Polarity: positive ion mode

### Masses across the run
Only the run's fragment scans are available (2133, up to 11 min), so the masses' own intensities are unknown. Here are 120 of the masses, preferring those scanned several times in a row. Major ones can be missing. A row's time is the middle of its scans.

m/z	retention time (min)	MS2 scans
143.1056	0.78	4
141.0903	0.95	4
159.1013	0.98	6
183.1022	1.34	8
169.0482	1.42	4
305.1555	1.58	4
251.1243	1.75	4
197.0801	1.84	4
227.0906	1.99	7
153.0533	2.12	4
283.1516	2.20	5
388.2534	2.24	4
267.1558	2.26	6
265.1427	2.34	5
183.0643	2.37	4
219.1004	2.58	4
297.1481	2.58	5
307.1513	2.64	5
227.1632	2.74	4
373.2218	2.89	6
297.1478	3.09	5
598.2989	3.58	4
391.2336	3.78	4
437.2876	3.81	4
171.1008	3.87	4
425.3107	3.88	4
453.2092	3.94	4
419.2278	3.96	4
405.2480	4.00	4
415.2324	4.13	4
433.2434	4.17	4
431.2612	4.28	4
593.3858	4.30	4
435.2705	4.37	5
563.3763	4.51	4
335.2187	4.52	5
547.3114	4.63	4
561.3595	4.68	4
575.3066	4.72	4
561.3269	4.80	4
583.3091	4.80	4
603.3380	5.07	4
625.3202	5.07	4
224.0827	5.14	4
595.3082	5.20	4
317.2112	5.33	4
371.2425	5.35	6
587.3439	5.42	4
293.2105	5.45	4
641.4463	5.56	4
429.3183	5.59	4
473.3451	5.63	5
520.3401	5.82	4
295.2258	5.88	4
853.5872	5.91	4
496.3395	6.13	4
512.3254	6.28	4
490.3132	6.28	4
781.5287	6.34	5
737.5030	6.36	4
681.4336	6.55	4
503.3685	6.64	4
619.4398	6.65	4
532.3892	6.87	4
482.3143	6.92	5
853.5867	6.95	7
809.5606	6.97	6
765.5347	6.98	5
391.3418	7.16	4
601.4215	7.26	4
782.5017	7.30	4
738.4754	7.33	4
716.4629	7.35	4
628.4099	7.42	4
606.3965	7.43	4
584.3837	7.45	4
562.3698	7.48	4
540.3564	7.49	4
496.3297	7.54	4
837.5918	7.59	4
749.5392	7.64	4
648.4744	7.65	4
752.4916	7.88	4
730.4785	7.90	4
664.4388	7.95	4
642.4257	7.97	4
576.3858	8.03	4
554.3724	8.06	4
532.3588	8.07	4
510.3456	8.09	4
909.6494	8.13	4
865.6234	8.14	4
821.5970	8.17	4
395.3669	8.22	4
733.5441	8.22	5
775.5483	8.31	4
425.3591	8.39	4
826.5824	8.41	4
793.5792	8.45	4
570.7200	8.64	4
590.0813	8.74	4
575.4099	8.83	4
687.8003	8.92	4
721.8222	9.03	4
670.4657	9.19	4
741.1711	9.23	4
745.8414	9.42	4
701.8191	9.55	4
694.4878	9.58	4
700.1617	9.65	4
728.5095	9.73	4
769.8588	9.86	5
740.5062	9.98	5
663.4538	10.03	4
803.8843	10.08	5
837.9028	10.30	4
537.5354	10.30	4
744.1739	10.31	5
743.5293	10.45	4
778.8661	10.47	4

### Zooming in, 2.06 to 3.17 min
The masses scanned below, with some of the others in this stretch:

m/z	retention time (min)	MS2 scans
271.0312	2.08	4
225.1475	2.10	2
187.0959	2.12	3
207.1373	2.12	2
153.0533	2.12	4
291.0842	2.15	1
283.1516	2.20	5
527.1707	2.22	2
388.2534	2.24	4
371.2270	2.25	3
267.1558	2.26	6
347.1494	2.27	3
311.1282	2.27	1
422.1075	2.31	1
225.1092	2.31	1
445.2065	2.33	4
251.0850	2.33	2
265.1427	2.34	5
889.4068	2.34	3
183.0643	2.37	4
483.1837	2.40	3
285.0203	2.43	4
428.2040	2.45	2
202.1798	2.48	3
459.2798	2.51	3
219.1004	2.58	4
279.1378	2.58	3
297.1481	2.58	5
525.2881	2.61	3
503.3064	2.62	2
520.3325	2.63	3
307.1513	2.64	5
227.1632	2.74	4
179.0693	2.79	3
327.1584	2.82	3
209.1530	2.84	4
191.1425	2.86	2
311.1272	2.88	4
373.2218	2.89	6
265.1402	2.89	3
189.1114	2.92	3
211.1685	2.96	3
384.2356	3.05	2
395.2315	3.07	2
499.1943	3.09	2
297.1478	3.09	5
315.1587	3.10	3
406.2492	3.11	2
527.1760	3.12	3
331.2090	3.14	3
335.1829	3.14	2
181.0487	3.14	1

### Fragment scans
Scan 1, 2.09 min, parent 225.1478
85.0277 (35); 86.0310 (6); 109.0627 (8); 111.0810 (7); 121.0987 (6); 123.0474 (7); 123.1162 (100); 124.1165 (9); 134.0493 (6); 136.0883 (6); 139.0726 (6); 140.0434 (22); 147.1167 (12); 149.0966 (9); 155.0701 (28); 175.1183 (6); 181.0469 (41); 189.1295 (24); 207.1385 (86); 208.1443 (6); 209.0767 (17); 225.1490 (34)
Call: The ion is C13H21O3+. A better scan would help confirm this.
Fragment ions: 85.0277: C4H5O2+ | 111.0810: C7H11O+ | 123.1162: C9H15+ | 147.1167: C11H15+ | 149.0966: C10H13O+ | 155.0701: C8H11O3+ | 207.1385: C13H19O2+ | 225.1490: C13H21O3+ precursor
Ranked candidates for C13H20O3 [M+H]+: 17% CC(=O)C=CC12OC1(C)CC(O)CC2(C)C | 4% 3-acetyl-5-methyl-4-(4-methylpent-3-enyl)oxolan-2-one, CC(=O)C1C(=O)OC(C)C1CCC=C(C)C | 79% not listed

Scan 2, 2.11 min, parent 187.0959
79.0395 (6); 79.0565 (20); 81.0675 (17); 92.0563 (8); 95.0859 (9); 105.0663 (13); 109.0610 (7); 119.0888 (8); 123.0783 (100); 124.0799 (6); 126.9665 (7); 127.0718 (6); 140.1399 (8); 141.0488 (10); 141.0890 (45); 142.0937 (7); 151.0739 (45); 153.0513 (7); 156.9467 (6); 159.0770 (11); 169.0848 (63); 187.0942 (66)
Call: Neutral losses: H2O to 169.0848, 2 H2O to 151.0739, CH2O2 to 141.0890. Fragments with one fitting formula: 95.0859 C7H11+, 79.0395 C2H7O3+.

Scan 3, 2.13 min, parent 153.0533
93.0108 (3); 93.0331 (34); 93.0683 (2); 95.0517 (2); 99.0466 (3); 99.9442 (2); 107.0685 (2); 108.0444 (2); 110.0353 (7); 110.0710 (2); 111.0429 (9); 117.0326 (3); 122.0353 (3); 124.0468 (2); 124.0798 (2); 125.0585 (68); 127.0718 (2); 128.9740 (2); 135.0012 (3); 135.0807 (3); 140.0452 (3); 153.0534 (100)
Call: Neutral losses: CO to 125.0585, C2H2O to 111.0429, C2H4O2 to 93.0331.

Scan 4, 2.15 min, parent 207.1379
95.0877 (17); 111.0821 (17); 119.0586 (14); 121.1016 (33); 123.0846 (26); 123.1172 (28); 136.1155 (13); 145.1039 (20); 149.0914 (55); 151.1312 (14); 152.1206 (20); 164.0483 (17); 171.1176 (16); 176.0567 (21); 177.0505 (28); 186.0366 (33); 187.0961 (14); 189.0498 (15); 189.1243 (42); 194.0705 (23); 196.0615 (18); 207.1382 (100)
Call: The ion is C13H19O2+. Much of the strong signal is not assigned to this ion.

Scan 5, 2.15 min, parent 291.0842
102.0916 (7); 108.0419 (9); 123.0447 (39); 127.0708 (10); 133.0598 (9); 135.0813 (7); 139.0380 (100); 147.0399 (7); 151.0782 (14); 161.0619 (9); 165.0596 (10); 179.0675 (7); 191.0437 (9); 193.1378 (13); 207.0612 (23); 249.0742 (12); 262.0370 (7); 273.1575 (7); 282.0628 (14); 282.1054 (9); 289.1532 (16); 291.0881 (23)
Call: Neutral losses: C2H2O to 249.0742. Fragments with one fitting formula: 102.0916 C5H12NO+.

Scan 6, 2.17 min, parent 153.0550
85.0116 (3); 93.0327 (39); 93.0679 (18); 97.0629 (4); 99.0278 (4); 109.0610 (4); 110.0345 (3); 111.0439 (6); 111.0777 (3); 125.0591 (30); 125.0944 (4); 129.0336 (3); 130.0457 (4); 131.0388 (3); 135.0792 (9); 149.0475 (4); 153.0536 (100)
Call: Tentatively Vanillin, COc1cc(C=O)ccc1O (C8H8O3, [M+H]+). A better scan would help confirm this.
Fragment ions: 93.0327: C6H5O+ | 111.0439: C6H7O2+ | 125.0591: C7H9O2+ | 153.0536: C8H9O3+ precursor
Ranked candidates for C8H8O3 [M+H]+: 60% Vanillin, COc1cc(C=O)ccc1O | 3% 3-methylperoxybenzaldehyde, COOc1cccc(C=O)c1 | 37% not listed

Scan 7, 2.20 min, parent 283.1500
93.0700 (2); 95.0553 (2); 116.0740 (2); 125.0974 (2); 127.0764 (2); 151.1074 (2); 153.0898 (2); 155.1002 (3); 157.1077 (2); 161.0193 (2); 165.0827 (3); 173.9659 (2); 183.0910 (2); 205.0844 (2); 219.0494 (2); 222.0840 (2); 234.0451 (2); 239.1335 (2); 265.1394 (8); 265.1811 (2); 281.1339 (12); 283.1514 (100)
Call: Ion formula probably C13H24NaO5+. A better scan would help confirm this.

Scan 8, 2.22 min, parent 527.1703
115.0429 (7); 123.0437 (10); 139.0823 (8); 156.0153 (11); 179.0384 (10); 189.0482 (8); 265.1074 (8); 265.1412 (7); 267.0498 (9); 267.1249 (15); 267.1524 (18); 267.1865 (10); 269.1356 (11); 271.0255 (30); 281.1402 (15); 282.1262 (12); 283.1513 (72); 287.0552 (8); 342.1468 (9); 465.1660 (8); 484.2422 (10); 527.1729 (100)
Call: Ion formula probably C22H32NaO13+. A better scan would help confirm this.
Fragment ions: 123.0437: C7H7O2+ | 265.1074: C14H17O5+ | 265.1412: C13H22NaO4+ | 267.0498: C12H11O7+ | 269.1356: C12H22NaO5+ | 283.1513: C13H24NaO5+ | 287.0552: C15H11O6+ | 342.1468: C20H22O5+• | 527.1729: C22H32NaO13+ precursor

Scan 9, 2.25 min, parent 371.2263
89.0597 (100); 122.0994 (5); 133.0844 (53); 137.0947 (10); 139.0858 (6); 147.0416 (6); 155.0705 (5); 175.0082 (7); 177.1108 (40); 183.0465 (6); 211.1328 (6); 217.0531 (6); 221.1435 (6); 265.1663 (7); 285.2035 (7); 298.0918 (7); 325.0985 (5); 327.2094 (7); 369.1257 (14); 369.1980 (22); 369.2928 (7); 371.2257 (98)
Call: The ion is C16H35O9+. A better scan would help confirm this.

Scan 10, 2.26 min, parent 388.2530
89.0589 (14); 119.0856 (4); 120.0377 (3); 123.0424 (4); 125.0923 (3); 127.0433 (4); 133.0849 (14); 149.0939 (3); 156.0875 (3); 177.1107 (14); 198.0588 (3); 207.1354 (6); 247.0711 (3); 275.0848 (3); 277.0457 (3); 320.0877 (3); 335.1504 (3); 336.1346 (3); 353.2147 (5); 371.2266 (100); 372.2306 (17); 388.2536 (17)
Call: Tentatively Octaethylene glycol, OCCOCCOCCOCCOCCOCCOCCOCCO (C16H34O9, [M+NH4]+). A better scan would help confirm this.
Fragment ions: 89.0589: C4H9O2+ | 119.0856: C9H11+ | 133.0849: C6H13O3+ | 353.2147: C16H33O8+ | 371.2266: C16H35O9+ | 388.2536: C16H38NO9+ precursor
Ranked candidates for C16H34O9 [M+NH4]+: 56% Octaethylene glycol, OCCOCCOCCOCCOCCOCCOCCOCCO | 44% not listed

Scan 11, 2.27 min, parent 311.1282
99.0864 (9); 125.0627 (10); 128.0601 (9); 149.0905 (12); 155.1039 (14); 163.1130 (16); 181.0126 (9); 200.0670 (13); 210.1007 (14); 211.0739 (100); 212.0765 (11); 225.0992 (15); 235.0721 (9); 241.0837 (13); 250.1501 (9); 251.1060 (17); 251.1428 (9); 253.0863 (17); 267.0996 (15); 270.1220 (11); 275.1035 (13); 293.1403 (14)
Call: Ion formula probably C19H19O4+.

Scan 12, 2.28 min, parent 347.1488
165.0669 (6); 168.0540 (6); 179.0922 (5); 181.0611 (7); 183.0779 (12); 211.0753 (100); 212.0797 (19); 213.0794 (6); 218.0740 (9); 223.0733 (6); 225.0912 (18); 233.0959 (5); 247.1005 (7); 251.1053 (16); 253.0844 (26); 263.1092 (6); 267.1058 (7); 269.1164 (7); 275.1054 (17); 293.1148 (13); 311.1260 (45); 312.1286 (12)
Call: Ion formula probably C19H23O6+. A better scan would help confirm this.
Fragment ions: 211.0753: C14H11O2+ | 225.0912: C15H13O2+ | 233.0959: C17H13O+ | 251.1053: C17H15O2+ | 253.0844: C16H13O3+ | 269.1164: C17H17O3+ | 275.1054: C19H15O2+ | 311.1260: C19H19O4+

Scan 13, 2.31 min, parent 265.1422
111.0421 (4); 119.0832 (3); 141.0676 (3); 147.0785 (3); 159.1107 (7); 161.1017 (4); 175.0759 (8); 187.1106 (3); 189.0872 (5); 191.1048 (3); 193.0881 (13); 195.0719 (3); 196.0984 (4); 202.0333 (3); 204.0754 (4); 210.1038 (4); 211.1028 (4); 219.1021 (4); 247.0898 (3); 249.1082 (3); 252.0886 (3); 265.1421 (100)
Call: The ion is C15H21O4+. A better scan would help confirm this.

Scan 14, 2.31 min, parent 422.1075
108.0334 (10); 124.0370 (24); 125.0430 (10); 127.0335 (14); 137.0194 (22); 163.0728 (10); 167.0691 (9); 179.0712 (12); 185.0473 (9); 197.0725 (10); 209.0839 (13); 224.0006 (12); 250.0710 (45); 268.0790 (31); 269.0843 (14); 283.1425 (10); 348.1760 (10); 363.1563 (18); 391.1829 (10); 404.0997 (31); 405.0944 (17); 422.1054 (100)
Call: The ion is C19H20NO10+. A better scan would help confirm this.

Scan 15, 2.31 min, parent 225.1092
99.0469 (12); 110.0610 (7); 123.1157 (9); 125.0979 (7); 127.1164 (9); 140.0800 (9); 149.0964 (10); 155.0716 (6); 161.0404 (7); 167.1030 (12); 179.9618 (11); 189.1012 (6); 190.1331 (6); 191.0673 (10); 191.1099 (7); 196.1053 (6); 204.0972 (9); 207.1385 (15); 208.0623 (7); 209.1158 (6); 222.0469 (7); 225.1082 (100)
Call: Ion formula probably C10H18NaO4+. A better scan would help confirm this.

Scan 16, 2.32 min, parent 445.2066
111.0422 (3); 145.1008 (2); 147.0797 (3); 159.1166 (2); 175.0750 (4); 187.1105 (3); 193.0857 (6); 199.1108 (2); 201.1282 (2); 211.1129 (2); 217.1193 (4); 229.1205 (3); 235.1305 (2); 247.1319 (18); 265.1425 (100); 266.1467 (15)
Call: Level 2: C21H32O10 | [M+H]+ | CC12COC(C)(CC(OC3OC(CO)C(O)C(O)C3O)C1)C2(O)C=CC(C)=CC(=O)O Isomers are not excluded.
Fragment ions: 187.1105: C13H15O+ | 193.0857: C11H13O3+ | 199.1108: C14H15O+ | 247.1319: C15H19O3+ | 265.1425: C15H21O4+

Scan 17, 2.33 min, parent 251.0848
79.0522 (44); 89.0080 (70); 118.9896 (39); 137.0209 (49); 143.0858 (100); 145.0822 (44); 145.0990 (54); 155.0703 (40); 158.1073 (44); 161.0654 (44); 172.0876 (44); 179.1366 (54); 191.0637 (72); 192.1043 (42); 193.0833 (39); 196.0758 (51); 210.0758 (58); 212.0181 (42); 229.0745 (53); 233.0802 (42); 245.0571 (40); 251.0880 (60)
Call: Ion formula probably C12H15N2O2S+.

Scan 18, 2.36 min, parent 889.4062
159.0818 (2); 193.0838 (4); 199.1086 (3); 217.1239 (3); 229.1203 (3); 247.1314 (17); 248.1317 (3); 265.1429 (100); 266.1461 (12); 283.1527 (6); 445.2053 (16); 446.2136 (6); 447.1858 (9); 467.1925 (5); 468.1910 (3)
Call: Appears at about the same time as scan 16, and together they fit one molecule, C21H32O10, as [M+H]+ there and [2M+H]+ here. The ion is then C42H65O20+.
Fragment ions: 247.1314: C15H19O3+ | 265.1429: C15H21O4+ | 283.1527: C15H23O5+ | 445.2053: C21H33O10+ | 447.1858: C20H31O11+ | 467.1925: C23H31O10+

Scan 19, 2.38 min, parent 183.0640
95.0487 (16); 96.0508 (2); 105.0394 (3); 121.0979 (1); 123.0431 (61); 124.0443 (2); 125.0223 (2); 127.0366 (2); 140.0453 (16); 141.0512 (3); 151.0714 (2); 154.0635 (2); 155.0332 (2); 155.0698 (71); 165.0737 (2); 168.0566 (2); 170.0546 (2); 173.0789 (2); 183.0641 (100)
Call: Neutral losses: CO to 155.0698, C2H4O2 to 123.0431. Fragments with one fitting formula: 155.0698 C8H11O3+, 140.0453 C5H6N3O2+.

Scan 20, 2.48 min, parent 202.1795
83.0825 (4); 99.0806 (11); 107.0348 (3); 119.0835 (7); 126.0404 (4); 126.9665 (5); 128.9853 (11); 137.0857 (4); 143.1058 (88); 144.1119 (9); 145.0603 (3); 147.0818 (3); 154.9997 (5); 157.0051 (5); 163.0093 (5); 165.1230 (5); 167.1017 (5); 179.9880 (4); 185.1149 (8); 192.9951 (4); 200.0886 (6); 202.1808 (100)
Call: Ion formula probably C11H24NO2+.
Fragment ions: 99.0806: C6H11O+ | 143.1058: C8H15O2+ | 202.1808: C11H24NO2+ precursor

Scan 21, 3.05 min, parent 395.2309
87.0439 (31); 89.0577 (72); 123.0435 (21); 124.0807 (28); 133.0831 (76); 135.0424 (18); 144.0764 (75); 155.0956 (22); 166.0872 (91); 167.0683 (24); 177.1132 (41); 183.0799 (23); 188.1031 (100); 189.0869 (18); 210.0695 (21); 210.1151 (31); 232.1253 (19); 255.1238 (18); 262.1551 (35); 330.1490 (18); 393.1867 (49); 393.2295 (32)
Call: Fragments with one fitting formula: 144.0764 C5H10N3O2+, 87.0439 C4H7O2+.

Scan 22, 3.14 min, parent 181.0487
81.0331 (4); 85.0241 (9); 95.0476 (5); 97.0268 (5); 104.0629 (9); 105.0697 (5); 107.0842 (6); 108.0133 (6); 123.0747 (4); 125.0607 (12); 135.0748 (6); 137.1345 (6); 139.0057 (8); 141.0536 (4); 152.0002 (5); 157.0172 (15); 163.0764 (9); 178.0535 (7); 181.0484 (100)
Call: Ion formula probably C9H9O4+. A better scan would help confirm this.

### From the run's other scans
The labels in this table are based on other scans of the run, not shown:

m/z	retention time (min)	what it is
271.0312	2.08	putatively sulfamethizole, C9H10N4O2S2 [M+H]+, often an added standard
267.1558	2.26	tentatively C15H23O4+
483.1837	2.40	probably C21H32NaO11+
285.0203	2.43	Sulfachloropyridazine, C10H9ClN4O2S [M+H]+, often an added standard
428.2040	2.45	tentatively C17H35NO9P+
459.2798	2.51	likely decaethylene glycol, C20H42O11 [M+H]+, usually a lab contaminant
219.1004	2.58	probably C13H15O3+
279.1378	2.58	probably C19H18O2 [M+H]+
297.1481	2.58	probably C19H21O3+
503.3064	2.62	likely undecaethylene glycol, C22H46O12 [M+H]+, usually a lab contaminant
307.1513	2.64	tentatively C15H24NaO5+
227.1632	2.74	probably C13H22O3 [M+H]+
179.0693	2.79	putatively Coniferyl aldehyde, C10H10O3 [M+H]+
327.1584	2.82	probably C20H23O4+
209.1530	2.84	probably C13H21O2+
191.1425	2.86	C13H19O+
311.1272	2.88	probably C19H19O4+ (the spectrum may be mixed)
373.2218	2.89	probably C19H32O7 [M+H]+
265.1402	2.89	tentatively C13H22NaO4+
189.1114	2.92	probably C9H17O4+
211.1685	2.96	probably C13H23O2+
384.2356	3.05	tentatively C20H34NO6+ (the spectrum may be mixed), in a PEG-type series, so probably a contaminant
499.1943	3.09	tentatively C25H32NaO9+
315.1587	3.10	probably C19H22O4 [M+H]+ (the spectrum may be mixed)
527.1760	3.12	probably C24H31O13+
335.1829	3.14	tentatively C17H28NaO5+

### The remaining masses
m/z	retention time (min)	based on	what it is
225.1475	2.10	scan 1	probably C13H21O3+
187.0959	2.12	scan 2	no label
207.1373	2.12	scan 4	probably C13H19O2+ (the spectrum may be mixed)
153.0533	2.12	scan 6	tentatively Vanillin, C8H8O3 [M+H]+
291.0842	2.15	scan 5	no label
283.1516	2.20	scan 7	tentatively C13H24NaO5+
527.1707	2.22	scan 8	tentatively C22H32NaO13+
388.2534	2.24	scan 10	tentatively Octaethylene glycol, C16H34O9 [M+NH4]+, usually a lab contaminant
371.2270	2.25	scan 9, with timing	probably [M+H]+ of the molecule that gives 388.2534 (tentatively Octaethylene glycol), usually a lab contaminant
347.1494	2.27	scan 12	tentatively C19H23O6+
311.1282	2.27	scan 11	tentatively C19H19O4+
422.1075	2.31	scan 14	probably C19H20NO10+
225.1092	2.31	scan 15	tentatively C10H18NaO4+
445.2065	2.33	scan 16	putatively CC(C=CC1(O)C2(C)COC1(C)CC(OC1OC(CO)C(O)C(O)C1O)C2)=CC(=O)O or an isomer, C21H32O10 [M+H]+
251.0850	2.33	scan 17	tentatively C12H15N2O2S+
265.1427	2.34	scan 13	probably C15H21O4+
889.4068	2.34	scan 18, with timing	probably [2M+H]+ of the molecule that gives 445.2065 (C21H32O10)
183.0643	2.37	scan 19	no label
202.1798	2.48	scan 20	tentatively C11H24NO2+
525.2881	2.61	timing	probably [M+Na]+ of the molecule that gives 503.3064 (likely undecaethylene glycol), usually a lab contaminant
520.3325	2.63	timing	probably [M+NH4]+ of the molecule that gives 503.3064 (likely undecaethylene glycol), usually a lab contaminant
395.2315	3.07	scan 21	no label
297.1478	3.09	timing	probably [M+H-H2O]+ of the molecule that gives 315.1587 (C19H22O4)
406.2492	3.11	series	probably an ethoxylated polymer, one of a series 44.026 Da apart in neutral mass
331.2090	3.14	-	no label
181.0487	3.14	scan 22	tentatively C9H9O4+

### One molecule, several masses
- At 2.24 min, 2 masses probably come from one molecule, tentatively Octaethylene glycol (C16H34O9), usually a lab contaminant: 388.2534 [M+NH4]+ and 371.2270 [M+H]+.
- At 2.33 min, 2 masses probably come from one molecule, putatively CC(C=CC1(O)C2(C)COC1(C)CC(OC1OC(CO)C(O)C(O)C1O)C2)=CC(=O)O or an isomer (C21H32O10): 445.2065 [M+H]+ and 889.4068 [2M+H]+.
- At 2.62 min, 3 masses probably come from one molecule, likely undecaethylene glycol (C22H46O12), usually a lab contaminant: 503.3064 [M+H]+, 525.2881 [M+Na]+ and 520.3325 [M+NH4]+.
- At 3.10 min, 2 masses probably come from one molecule, C19H22O4: 315.1587 [M+H]+ and 297.1478 [M+H-H2O]+.